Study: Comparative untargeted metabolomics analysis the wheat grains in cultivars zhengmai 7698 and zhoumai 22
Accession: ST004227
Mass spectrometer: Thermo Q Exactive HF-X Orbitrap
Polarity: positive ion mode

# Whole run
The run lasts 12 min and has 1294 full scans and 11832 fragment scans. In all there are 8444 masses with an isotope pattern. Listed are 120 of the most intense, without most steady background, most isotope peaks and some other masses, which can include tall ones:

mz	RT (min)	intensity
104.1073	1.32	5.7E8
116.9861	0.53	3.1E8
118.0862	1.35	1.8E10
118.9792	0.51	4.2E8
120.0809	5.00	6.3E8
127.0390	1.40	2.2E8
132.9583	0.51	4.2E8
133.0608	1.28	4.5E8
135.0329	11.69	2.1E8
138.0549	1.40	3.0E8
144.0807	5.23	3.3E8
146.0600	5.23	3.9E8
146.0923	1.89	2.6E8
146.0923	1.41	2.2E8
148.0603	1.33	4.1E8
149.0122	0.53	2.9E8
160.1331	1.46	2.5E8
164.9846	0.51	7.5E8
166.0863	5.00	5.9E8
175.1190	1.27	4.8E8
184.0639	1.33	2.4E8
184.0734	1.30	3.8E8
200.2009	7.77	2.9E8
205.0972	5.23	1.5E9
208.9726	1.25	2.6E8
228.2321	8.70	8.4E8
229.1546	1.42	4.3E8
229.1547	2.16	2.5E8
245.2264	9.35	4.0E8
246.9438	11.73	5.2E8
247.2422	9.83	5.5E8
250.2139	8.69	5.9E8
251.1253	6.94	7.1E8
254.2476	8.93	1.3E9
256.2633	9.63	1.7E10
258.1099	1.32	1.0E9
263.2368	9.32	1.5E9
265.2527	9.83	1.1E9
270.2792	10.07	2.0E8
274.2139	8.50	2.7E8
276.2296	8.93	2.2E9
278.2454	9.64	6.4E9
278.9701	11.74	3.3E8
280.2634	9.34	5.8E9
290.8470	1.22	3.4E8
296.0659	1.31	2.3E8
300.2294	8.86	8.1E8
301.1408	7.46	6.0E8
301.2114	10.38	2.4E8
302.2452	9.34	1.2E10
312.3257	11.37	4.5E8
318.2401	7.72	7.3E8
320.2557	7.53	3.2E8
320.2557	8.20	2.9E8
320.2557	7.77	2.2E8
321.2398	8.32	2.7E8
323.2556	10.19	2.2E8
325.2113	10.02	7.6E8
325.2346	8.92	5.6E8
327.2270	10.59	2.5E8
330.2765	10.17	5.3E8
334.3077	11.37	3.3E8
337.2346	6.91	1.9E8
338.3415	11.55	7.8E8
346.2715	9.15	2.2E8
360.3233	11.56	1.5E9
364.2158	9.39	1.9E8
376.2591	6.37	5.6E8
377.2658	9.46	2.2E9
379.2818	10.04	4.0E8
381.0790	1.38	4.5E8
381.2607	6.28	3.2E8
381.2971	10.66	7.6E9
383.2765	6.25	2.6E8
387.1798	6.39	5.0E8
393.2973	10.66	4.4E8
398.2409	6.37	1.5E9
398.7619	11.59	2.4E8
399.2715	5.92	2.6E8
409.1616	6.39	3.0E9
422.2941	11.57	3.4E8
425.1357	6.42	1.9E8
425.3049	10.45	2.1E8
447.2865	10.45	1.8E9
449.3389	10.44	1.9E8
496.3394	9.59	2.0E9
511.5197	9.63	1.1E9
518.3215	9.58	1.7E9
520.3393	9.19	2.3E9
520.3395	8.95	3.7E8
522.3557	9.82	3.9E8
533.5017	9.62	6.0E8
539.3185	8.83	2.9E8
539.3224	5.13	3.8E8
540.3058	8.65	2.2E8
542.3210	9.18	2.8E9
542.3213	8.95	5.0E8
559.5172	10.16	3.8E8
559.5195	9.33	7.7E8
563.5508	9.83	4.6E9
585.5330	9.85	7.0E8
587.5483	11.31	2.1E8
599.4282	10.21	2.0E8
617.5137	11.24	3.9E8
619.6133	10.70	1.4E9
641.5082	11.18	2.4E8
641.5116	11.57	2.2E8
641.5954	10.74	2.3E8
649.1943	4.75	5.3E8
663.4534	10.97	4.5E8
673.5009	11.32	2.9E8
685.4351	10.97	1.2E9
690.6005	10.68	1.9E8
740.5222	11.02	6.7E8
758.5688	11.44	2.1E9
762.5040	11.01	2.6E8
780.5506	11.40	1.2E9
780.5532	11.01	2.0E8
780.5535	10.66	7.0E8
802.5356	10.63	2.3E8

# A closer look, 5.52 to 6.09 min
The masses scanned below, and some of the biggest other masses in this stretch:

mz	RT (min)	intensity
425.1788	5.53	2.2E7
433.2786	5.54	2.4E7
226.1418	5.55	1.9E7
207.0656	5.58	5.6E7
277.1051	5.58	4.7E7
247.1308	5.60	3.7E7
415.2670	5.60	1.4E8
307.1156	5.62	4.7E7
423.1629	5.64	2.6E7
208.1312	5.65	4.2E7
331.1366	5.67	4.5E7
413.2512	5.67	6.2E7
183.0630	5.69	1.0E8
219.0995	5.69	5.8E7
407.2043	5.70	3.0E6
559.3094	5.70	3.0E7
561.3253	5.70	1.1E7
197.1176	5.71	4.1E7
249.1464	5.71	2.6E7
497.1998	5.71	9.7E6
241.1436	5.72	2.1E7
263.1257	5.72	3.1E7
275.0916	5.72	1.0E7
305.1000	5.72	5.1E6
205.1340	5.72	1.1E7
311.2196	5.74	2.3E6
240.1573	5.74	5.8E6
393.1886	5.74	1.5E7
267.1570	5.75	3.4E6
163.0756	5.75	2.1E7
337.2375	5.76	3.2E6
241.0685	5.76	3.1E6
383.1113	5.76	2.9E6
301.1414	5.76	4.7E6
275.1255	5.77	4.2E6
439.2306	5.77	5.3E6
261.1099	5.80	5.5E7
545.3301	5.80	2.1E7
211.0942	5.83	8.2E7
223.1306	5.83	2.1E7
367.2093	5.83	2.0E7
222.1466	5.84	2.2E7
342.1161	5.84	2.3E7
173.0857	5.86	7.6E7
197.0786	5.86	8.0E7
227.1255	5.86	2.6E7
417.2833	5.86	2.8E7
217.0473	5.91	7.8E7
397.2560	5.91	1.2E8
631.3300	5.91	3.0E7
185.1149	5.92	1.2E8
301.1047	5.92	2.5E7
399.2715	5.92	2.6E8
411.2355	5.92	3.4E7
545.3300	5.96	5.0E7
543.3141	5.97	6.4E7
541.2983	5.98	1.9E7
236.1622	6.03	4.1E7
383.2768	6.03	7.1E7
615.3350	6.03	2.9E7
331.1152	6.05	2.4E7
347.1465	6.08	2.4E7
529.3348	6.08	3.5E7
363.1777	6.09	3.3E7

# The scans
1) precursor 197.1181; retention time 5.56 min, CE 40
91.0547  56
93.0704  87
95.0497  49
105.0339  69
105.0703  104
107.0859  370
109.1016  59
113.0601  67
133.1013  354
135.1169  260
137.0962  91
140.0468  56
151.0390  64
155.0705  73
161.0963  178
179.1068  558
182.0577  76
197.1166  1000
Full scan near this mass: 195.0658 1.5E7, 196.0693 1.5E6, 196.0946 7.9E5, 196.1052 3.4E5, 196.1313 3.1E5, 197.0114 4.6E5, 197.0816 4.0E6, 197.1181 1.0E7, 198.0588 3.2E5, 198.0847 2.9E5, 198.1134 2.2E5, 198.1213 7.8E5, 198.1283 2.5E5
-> Formula C11H16O3, ion [M+H]+. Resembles Loliolide (CC1(C)CC(O)CC2(C)OC(=O)C=C12) but not peak for peak; possibly an isomer. (Organoheterocyclic compounds > Benzofurans).
Peak formulas, by exact mass:
  197.1166 C11H17O3+ precursor
  179.1068 C11H15O2+ loss of H2O
  161.0963 C11H13O+ loss of 2 H2O
  137.0962 C9H13O+ loss of C2H4O2
  135.1169 C10H15+ loss of CH2O3
  133.1013 C10H13+ loss of CH2O2 + H2O
  113.0601 C6H9O2+ loss of C5H8O
  109.1016 C8H13+ loss of C3H4O3
  107.0859 C8H11+ loss of C3H6O3
  105.0703 C8H9+ loss of C3H8O3
  95.0497 C6H7O+ loss of C5H10O2
  93.0704 C7H9+ loss of C4H8O3
  91.0547 C7H7+ loss of C4H10O3

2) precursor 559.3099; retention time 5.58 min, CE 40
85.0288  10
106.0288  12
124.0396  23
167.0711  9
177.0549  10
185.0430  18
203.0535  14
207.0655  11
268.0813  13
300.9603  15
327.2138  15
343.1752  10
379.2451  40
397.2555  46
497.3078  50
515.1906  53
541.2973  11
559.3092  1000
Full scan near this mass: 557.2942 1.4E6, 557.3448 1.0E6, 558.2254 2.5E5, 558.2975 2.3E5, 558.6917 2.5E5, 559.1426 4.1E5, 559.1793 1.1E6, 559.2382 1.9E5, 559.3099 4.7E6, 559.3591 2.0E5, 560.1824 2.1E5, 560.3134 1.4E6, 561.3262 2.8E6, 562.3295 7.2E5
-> By mass alone: 167.0711 C9H11O3+, 124.0396 C6H6NO2+, 85.0288 C4H5O2+.

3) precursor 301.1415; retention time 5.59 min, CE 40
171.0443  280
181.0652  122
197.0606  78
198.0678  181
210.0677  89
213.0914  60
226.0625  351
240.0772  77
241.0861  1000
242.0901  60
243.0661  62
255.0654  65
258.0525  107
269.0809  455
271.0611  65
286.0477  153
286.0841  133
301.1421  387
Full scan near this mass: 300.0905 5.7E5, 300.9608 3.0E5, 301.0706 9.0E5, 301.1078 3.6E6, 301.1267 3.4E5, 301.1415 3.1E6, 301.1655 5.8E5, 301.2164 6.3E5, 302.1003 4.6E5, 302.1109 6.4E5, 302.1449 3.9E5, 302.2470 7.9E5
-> Likely metal adduct ion. Confidence 0.54. The spectrum may be mixed.

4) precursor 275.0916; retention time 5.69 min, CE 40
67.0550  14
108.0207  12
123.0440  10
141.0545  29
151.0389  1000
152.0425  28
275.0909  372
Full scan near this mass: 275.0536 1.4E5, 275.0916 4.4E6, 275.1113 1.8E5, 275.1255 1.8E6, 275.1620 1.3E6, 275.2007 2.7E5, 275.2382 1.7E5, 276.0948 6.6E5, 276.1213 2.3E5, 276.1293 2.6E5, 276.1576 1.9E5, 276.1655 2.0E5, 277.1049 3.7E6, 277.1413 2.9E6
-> The ion is C15H15O5+. Confidence 1.00.
Peak formulas, by exact mass:
  275.0909 C15H15O5+ precursor
  151.0389 C8H7O3+ loss of C7H8O2

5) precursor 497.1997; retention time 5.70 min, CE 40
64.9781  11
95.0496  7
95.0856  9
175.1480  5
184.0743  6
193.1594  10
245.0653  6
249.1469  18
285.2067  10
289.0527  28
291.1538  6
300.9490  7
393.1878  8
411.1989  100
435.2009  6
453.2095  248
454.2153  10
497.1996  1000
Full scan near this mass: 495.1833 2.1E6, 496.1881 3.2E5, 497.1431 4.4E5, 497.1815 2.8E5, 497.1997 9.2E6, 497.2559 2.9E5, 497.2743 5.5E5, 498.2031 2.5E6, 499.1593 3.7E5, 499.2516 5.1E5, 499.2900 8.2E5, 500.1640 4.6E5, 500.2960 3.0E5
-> Ion C22H34NaO11+, likely [M+Na]+ of C22H34O11; structure open. Confidence 0.92.
Peak formulas, by exact mass:
  497.1996 C22H34NaO11+ precursor
  453.2095 C21H34NaO9+ loss of CO2
  411.1989 C19H32NaO8+ loss of C3H2O3
  289.0527 C9H14NaO9+
  285.2067 C16H29O4+
  249.1469 C13H22NaO3+

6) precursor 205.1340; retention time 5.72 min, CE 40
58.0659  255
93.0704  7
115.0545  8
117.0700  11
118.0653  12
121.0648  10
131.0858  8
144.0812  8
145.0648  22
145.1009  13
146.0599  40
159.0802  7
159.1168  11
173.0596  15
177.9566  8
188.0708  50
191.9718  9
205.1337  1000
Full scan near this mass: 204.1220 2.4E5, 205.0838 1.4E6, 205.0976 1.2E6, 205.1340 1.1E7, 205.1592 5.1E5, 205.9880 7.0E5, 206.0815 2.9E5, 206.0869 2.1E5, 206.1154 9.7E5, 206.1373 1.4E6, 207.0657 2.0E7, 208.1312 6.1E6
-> Ion C12H17N2O+, likely [M+H]+ of C12H16N2O; structure open. Confidence 0.86.
Peak formulas, by exact mass:
  205.1337 C12H17N2O+ precursor
  146.0599 C9H8NO+ loss of C3H9N
  145.1009 C11H13+ loss of CH4N2O
  145.0648 C10H9O+ loss of C2H8N2
  118.0653 C8H8N+ loss of C4H9NO
  117.0700 C9H9+ loss of C3H8N2O
  58.0659 C3H8N+ loss of C9H9NO
Ranked candidates for C12H16N2O [M+H]+:
  N-Methylcytisine, CN1CC2CC(C1)c1cccc(=O)n1C2 16%
  none of these 84%

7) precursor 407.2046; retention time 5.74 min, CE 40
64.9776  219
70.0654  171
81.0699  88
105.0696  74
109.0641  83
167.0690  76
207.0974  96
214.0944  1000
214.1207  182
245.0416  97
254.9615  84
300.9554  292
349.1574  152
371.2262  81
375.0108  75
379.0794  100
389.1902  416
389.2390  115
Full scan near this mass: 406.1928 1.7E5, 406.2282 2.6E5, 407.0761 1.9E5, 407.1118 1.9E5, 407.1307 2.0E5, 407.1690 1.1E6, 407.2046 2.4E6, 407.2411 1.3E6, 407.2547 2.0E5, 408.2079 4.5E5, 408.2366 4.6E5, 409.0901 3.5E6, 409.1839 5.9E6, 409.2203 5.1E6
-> By mass alone: 105.0696 C8H9+, 81.0699 C6H9+, 70.0654 C4H8N+. Commonly read as 70.0654 (proline immonium), though other structures fit. The spectrum may be mixed.

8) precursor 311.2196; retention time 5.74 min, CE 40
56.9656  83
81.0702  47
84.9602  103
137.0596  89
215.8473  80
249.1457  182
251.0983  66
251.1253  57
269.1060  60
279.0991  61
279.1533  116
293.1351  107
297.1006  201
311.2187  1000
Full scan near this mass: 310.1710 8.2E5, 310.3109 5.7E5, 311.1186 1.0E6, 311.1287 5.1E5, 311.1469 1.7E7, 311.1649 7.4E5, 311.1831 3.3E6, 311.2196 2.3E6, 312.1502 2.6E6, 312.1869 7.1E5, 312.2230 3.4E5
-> Ion formula probably C16H32NaO4+. Possibly formed in the source. The spectrum may be mixed.

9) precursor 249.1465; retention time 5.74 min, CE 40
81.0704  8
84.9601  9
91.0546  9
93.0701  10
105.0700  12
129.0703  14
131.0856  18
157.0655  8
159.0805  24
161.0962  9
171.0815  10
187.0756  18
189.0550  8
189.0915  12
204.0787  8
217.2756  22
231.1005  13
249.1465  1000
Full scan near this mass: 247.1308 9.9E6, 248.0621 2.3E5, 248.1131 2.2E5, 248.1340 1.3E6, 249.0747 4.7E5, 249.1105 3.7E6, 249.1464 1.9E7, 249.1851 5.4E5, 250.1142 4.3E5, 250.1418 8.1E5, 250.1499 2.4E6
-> The ion is C13H22NaO3+. Another ion of the same compound would help confirm this.

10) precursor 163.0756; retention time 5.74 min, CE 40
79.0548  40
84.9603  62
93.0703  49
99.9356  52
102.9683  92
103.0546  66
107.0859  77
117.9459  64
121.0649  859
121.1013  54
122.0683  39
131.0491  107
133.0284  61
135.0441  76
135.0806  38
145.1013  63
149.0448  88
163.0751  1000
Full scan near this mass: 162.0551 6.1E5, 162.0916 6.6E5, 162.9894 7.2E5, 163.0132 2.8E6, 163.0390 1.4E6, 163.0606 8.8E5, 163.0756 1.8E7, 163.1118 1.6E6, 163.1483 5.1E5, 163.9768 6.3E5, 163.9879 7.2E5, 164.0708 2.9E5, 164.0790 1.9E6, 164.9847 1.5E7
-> The ion is C10H11O2+. Confidence 1.00.
Peak formulas, by exact mass:
  163.0751 C10H11O2+ precursor
  135.0806 C9H11O+ loss of CO
  135.0441 C8H7O2+ loss of C2H4
  133.0284 C8H5O2+ loss of C2H6
  131.0491 C9H7O+ loss of CH4O
  121.0649 C8H9O+ loss of C2H2O
  107.0859 C8H11+ loss of C2O2
  103.0546 C8H7+ loss of C2H4O2
  93.0703 C7H9+ loss of C3H2O2
  79.0548 C6H7+ loss of C4H4O2

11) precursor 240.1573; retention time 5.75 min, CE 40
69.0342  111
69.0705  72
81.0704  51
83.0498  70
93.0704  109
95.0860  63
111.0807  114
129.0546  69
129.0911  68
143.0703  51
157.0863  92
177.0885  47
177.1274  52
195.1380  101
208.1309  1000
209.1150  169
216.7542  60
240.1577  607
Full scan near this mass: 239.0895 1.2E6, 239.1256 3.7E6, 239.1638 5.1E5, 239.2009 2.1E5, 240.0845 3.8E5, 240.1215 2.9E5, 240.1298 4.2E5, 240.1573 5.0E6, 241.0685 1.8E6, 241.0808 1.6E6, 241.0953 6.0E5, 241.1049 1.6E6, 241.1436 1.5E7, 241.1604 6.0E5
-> The ion is C11H23NNaO3+. Another ion of the same compound would help confirm this. Confidence 0.92.
Peak formulas, by exact mass:
  240.1577 C11H23NNaO3+ precursor
  209.1150 C10H18NaO3+ loss of CH5N
  208.1309 C10H19NNaO2+ loss of CH4O
  157.0863 C8H13O3+
  143.0703 C7H11O3+
  129.0911 C7H13O2+ loss of C4H10NNaO
  129.0546 C6H9O3+
  111.0807 C7H11O+
  95.0860 C7H11+
  93.0704 C7H9+
  83.0498 C5H7O+
  81.0704 C6H9+
  69.0705 C5H9+ loss of C6H14NNaO3
  69.0342 C4H5O+

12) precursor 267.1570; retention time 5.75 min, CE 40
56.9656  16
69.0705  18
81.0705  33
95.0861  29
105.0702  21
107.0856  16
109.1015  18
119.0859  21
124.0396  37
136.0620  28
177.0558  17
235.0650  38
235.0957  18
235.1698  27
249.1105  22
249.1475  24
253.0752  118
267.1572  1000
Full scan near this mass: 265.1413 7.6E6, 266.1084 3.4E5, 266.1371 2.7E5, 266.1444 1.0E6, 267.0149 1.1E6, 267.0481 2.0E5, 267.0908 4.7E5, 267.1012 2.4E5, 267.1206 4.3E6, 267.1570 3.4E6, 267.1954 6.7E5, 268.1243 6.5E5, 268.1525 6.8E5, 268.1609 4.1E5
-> Ion formula probably C13H24NaO4+. The call may need more than this one scan. The spectrum may be mixed.

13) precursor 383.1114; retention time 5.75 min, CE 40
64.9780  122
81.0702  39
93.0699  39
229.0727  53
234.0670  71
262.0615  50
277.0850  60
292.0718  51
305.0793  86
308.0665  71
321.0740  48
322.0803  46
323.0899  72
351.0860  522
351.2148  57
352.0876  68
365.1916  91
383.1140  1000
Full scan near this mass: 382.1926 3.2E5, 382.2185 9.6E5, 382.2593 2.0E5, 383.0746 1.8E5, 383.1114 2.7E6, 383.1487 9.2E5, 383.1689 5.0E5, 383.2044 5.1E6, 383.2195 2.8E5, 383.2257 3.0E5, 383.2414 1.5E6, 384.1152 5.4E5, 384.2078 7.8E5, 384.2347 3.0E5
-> Ion formula probably C21H19O7+. The spectrum may be mixed.

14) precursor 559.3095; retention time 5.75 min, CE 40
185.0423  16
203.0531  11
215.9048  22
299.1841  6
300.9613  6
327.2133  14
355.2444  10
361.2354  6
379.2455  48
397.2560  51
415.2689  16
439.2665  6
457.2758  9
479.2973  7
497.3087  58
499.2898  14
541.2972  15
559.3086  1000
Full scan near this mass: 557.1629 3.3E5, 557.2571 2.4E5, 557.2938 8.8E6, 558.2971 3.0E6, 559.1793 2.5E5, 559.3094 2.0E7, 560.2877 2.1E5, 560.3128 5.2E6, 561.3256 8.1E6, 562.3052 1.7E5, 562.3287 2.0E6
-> Ion formula probably C26H48NaO11+. Confidence 0.51.
Peak formulas, by exact mass:
  559.3086 C26H48NaO11+ precursor
  499.2898 C24H44NaO9+ loss of C2H4O2
  497.3087 C25H46NaO8+ loss of CH2O3
  479.2973 C25H44NaO7+ loss of CH4O4
  439.2665 C22H40NaO7+ loss of C4H8O4
  397.2560 C20H38NaO6+ loss of C6H10O5
  379.2455 C20H36NaO5+ loss of C6H12O6
  361.2354 C20H34NaO4+ loss of C6H14O7
  299.1841 C14H28NaO5+
  203.0531 C6H12NaO6+
  185.0423 C6H10NaO5+

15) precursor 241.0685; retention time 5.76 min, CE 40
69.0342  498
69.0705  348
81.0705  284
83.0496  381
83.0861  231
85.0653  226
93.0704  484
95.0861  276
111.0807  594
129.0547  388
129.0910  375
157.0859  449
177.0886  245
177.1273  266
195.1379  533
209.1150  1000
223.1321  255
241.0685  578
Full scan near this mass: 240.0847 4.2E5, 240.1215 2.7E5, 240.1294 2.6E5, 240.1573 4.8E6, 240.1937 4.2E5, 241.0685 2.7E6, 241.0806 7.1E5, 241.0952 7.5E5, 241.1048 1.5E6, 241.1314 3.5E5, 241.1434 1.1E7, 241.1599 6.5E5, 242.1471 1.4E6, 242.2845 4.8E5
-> Ion C9H14NaO6+, likely [M+Na]+ of C9H14O6; structure open. A better scan would help confirm this. Confidence 0.76. The spectrum may be mixed.
Peak formulas, by exact mass:
  241.0685 C9H14NaO6+ precursor
  157.0859 C8H13O3+ loss of CHNaO3
  129.0910 C7H13O2+ loss of C2HNaO4
  129.0547 C6H9O3+ loss of C3H5NaO3
  111.0807 C7H11O+ loss of C2H3NaO5
  95.0861 C7H11+ loss of C2H3NaO6
  93.0704 C7H9+ loss of C2H5NaO6
  85.0653 C5H9O+ loss of C4H5NaO5
  83.0861 C6H11+ loss of C3H3NaO6
  83.0496 C5H7O+ loss of C4H7NaO5
  81.0705 C6H9+ loss of C3H5NaO6
  69.0705 C5H9+ loss of C4H5NaO6
  69.0342 C4H5O+ loss of C5H9NaO5

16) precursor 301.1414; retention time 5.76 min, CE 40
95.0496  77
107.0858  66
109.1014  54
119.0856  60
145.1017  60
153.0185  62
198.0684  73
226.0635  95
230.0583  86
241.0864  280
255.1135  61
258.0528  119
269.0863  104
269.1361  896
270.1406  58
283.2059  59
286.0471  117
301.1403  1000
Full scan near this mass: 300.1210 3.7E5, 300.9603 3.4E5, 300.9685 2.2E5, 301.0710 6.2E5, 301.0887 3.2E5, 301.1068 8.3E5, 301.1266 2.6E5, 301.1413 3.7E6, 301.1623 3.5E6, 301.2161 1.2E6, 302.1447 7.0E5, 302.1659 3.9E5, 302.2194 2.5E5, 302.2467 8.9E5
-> Ion formula probably C16H22NaO4+. A better scan would help confirm this. The spectrum may be mixed.

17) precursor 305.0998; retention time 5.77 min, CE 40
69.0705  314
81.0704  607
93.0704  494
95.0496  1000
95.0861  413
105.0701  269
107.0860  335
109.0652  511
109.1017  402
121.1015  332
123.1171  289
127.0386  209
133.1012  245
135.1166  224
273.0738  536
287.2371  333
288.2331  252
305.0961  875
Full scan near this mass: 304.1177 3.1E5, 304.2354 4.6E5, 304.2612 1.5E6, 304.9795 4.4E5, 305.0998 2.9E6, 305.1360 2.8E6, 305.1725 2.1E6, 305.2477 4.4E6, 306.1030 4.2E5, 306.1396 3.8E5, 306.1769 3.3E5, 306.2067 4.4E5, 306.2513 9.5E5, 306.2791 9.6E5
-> Ion formula probably C14H18NaO6+. Possibly formed in the source. Confidence 0.80. The spectrum may be mixed.
Peak formulas, by exact mass:
  273.0738 C13H14NaO5+ loss of CH4O
  135.1166 C10H15+ loss of C4H3NaO6
  133.1012 C10H13+ loss of C4H5NaO6
  127.0386 C6H7O3+ loss of C8H11NaO3
  123.1171 C9H15+ loss of C5H3NaO6
  121.1015 C9H13+ loss of C5H5NaO6
  109.1017 C8H13+ loss of C6H5NaO6
  109.0652 C7H9O+ loss of C7H9NaO5
  107.0860 C8H11+ loss of C6H7NaO6
  105.0701 C8H9+
  95.0861 C7H11+
  95.0496 C6H7O+
  93.0704 C7H9+
  81.0704 C6H9+
  69.0705 C5H9+

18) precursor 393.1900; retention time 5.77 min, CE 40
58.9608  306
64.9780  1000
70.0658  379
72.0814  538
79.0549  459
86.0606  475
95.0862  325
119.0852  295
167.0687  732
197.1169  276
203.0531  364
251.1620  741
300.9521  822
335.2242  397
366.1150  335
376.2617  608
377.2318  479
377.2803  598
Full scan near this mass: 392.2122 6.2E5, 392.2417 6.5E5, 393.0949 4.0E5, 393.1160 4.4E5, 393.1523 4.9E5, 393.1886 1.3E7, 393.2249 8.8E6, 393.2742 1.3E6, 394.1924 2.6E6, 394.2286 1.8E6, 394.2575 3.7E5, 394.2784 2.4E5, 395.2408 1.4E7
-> By mass alone: 119.0852 C9H11+, 95.0862 C7H11+, 86.0606 C4H8NO+, 79.0549 C6H7+, 72.0814 C4H10N+, 70.0658 C4H8N+. Commonly read as 70.0658 (proline immonium), though other structures fit.

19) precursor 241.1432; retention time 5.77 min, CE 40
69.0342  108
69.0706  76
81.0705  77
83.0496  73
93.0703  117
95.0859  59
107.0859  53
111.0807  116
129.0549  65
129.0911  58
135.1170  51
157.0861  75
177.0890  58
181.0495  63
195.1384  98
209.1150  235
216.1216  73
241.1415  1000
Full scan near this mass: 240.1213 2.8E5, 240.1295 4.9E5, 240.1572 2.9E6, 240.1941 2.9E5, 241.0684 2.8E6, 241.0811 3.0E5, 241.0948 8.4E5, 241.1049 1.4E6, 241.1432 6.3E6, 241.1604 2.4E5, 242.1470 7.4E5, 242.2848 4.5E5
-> Losses from the precursor: CH2O2 to 195.1384, C6H10O4 to 95.0859. By mass alone: 135.1170 C10H15+, 129.0911 C7H13O2+, 129.0549 C6H9O3+, 111.0807 C7H11O+, 107.0859 C8H11+, 95.0859 C7H11+, 93.0703 C7H9+, 83.0496 C5H7O+, 81.0705 C6H9+, 69.0706 C5H9+, 69.0342 C4H5O+.

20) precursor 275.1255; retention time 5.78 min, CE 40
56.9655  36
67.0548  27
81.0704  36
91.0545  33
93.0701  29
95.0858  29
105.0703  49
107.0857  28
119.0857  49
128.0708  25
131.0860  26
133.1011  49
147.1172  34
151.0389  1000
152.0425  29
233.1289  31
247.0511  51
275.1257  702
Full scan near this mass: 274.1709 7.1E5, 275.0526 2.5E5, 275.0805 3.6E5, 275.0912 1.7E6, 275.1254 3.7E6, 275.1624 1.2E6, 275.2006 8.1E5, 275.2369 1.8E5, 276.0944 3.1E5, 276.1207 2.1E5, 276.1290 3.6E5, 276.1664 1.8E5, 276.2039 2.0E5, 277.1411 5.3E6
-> Ranked ion formulas (unconfirmed): C14H20NaO4+, score 0.19. The spectrum may be mixed.

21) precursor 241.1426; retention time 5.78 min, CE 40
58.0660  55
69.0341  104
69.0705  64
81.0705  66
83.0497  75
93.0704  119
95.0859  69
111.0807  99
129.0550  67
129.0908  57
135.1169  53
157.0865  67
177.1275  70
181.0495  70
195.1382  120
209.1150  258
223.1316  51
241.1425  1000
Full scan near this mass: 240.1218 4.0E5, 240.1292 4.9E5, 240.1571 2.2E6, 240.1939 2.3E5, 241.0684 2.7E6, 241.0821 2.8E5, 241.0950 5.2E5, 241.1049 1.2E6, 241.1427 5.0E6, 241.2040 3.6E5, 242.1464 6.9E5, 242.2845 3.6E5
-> Losses from the precursor: CH2O2 to 195.1382. By mass alone: 157.0865 C8H13O3+, 135.1169 C10H15+, 129.0550 C6H9O3+, 111.0807 C7H11O+, 95.0859 C7H11+, 93.0704 C7H9+, 83.0497 C5H7O+, 81.0705 C6H9+, 69.0705 C5H9+, 69.0341 C4H5O+, 58.0660 C3H8N+. The spectrum may be mixed.

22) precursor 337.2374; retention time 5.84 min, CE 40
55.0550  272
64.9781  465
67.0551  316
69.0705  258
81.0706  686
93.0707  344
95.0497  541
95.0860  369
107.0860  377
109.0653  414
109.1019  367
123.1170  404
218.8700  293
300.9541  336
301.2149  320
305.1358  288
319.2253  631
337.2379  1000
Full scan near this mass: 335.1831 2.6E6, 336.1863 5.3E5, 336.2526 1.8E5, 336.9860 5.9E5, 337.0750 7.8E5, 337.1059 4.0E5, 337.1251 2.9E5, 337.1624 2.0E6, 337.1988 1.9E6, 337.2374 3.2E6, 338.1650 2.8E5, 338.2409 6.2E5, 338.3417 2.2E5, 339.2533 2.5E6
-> The ion is C20H33O4+. Confidence 1.00.
Peak formulas, by exact mass:
  337.2379 C20H33O4+ precursor
  123.1170 C9H15+
  109.1019 C8H13+
  109.0653 C7H9O+
  107.0860 C8H11+
  95.0860 C7H11+
  95.0497 C6H7O+
  93.0707 C7H9+
  81.0706 C6H9+
  69.0705 C5H9+
  67.0551 C5H7+
  55.0550 C4H7+

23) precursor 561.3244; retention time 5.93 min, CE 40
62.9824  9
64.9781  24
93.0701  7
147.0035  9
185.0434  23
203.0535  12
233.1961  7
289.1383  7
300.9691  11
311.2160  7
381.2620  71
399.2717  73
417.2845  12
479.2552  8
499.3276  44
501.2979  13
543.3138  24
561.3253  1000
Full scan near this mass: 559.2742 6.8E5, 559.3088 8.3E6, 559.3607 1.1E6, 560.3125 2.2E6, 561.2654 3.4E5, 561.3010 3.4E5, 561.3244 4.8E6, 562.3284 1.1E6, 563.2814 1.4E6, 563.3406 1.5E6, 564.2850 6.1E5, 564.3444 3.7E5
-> Ion C26H50NaO11+, likely [M+Na]+ of C26H50O11; structure open. Confidence 0.94.
Peak formulas, by exact mass:
  561.3253 C26H50NaO11+ precursor
  543.3138 C26H48NaO10+ loss of H2O
  499.3276 C25H48NaO8+ loss of CH2O3
  399.2717 C20H40NaO6+ loss of C6H10O5
  381.2620 C20H38NaO5+ loss of C6H12O6
  203.0535 C6H12NaO6+
  185.0434 C6H10NaO5+
  93.0701 C7H9+

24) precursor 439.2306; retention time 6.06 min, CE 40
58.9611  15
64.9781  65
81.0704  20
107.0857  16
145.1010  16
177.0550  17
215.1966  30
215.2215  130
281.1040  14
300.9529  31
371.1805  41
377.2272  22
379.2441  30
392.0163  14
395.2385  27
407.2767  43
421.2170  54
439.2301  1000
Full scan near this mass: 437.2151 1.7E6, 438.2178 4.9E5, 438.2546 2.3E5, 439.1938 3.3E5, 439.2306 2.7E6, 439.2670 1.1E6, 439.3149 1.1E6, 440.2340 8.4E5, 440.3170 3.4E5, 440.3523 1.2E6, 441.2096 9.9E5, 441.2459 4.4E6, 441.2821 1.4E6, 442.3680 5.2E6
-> Ion formula probably C21H36NaO8+. A better scan would help confirm this.

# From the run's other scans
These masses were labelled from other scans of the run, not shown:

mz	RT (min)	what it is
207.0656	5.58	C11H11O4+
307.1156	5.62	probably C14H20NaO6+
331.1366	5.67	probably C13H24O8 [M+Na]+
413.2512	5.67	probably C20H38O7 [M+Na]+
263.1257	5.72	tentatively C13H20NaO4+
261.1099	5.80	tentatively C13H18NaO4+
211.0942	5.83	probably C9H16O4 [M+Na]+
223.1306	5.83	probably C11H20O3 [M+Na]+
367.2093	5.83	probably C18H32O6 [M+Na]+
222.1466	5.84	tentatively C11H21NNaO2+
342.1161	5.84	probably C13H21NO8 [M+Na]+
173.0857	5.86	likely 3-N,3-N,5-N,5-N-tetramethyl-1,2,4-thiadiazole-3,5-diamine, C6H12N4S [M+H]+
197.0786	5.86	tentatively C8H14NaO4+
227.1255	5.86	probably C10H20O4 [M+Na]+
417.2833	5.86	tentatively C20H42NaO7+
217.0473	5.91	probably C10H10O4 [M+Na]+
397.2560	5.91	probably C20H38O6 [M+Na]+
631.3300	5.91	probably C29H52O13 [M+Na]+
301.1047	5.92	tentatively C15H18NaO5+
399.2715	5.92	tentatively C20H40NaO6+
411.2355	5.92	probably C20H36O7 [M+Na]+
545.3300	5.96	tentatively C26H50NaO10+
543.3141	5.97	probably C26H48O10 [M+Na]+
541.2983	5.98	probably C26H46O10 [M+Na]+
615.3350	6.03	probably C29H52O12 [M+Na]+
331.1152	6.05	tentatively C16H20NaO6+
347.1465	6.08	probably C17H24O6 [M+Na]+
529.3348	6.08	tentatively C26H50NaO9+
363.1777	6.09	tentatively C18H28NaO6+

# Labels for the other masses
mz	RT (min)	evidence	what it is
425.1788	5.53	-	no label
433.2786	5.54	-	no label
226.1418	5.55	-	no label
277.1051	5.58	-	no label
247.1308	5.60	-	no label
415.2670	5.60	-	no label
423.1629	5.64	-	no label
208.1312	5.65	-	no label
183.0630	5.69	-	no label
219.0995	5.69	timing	probably [M+Na]+ of the molecule that gives 197.1176 (tentatively Loliolide or an isomer)
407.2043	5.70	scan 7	no label
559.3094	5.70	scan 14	tentatively C26H48NaO11+
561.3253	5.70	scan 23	probably C26H50O11 [M+Na]+
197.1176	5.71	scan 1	tentatively Loliolide or an isomer, C11H16O3 [M+H]+
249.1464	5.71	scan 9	probably C13H22NaO3+
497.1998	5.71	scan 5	probably C22H34O11 [M+Na]+
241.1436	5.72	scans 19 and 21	no label
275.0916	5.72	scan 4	C15H15O5+
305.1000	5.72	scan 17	tentatively C14H18NaO6+ (the spectrum may be mixed)
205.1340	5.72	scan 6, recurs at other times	probably C12H16N2O [M+H]+ (perhaps background, or a peak's tail)
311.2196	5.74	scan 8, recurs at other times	tentatively C16H32NaO4+ (the spectrum may be mixed) (perhaps background, or a peak's tail)
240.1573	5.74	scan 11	probably C11H23NNaO3+
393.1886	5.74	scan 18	no label
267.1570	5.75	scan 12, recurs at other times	tentatively C13H24NaO4+ (the spectrum may be mixed) (perhaps background, or a peak's tail)
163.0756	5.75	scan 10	C10H11O2+
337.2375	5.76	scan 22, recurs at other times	C20H33O4+ (perhaps background, or a peak's tail)
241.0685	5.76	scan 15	probably C9H14O6 [M+Na]+ (the spectrum may be mixed)
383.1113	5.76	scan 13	tentatively C21H19O7+ (the spectrum may be mixed)
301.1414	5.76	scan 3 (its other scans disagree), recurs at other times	probably a metal adduct ion (perhaps background, or a peak's tail)
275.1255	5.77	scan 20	no label
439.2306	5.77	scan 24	tentatively C21H36NaO8+
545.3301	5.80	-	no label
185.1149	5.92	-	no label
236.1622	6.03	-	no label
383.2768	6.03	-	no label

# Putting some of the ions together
- At 5.71 min, 2 masses probably come from one molecule, tentatively Loliolide or an isomer (C11H16O3): 197.1176 [M+H]+ and 219.0995 [M+Na]+.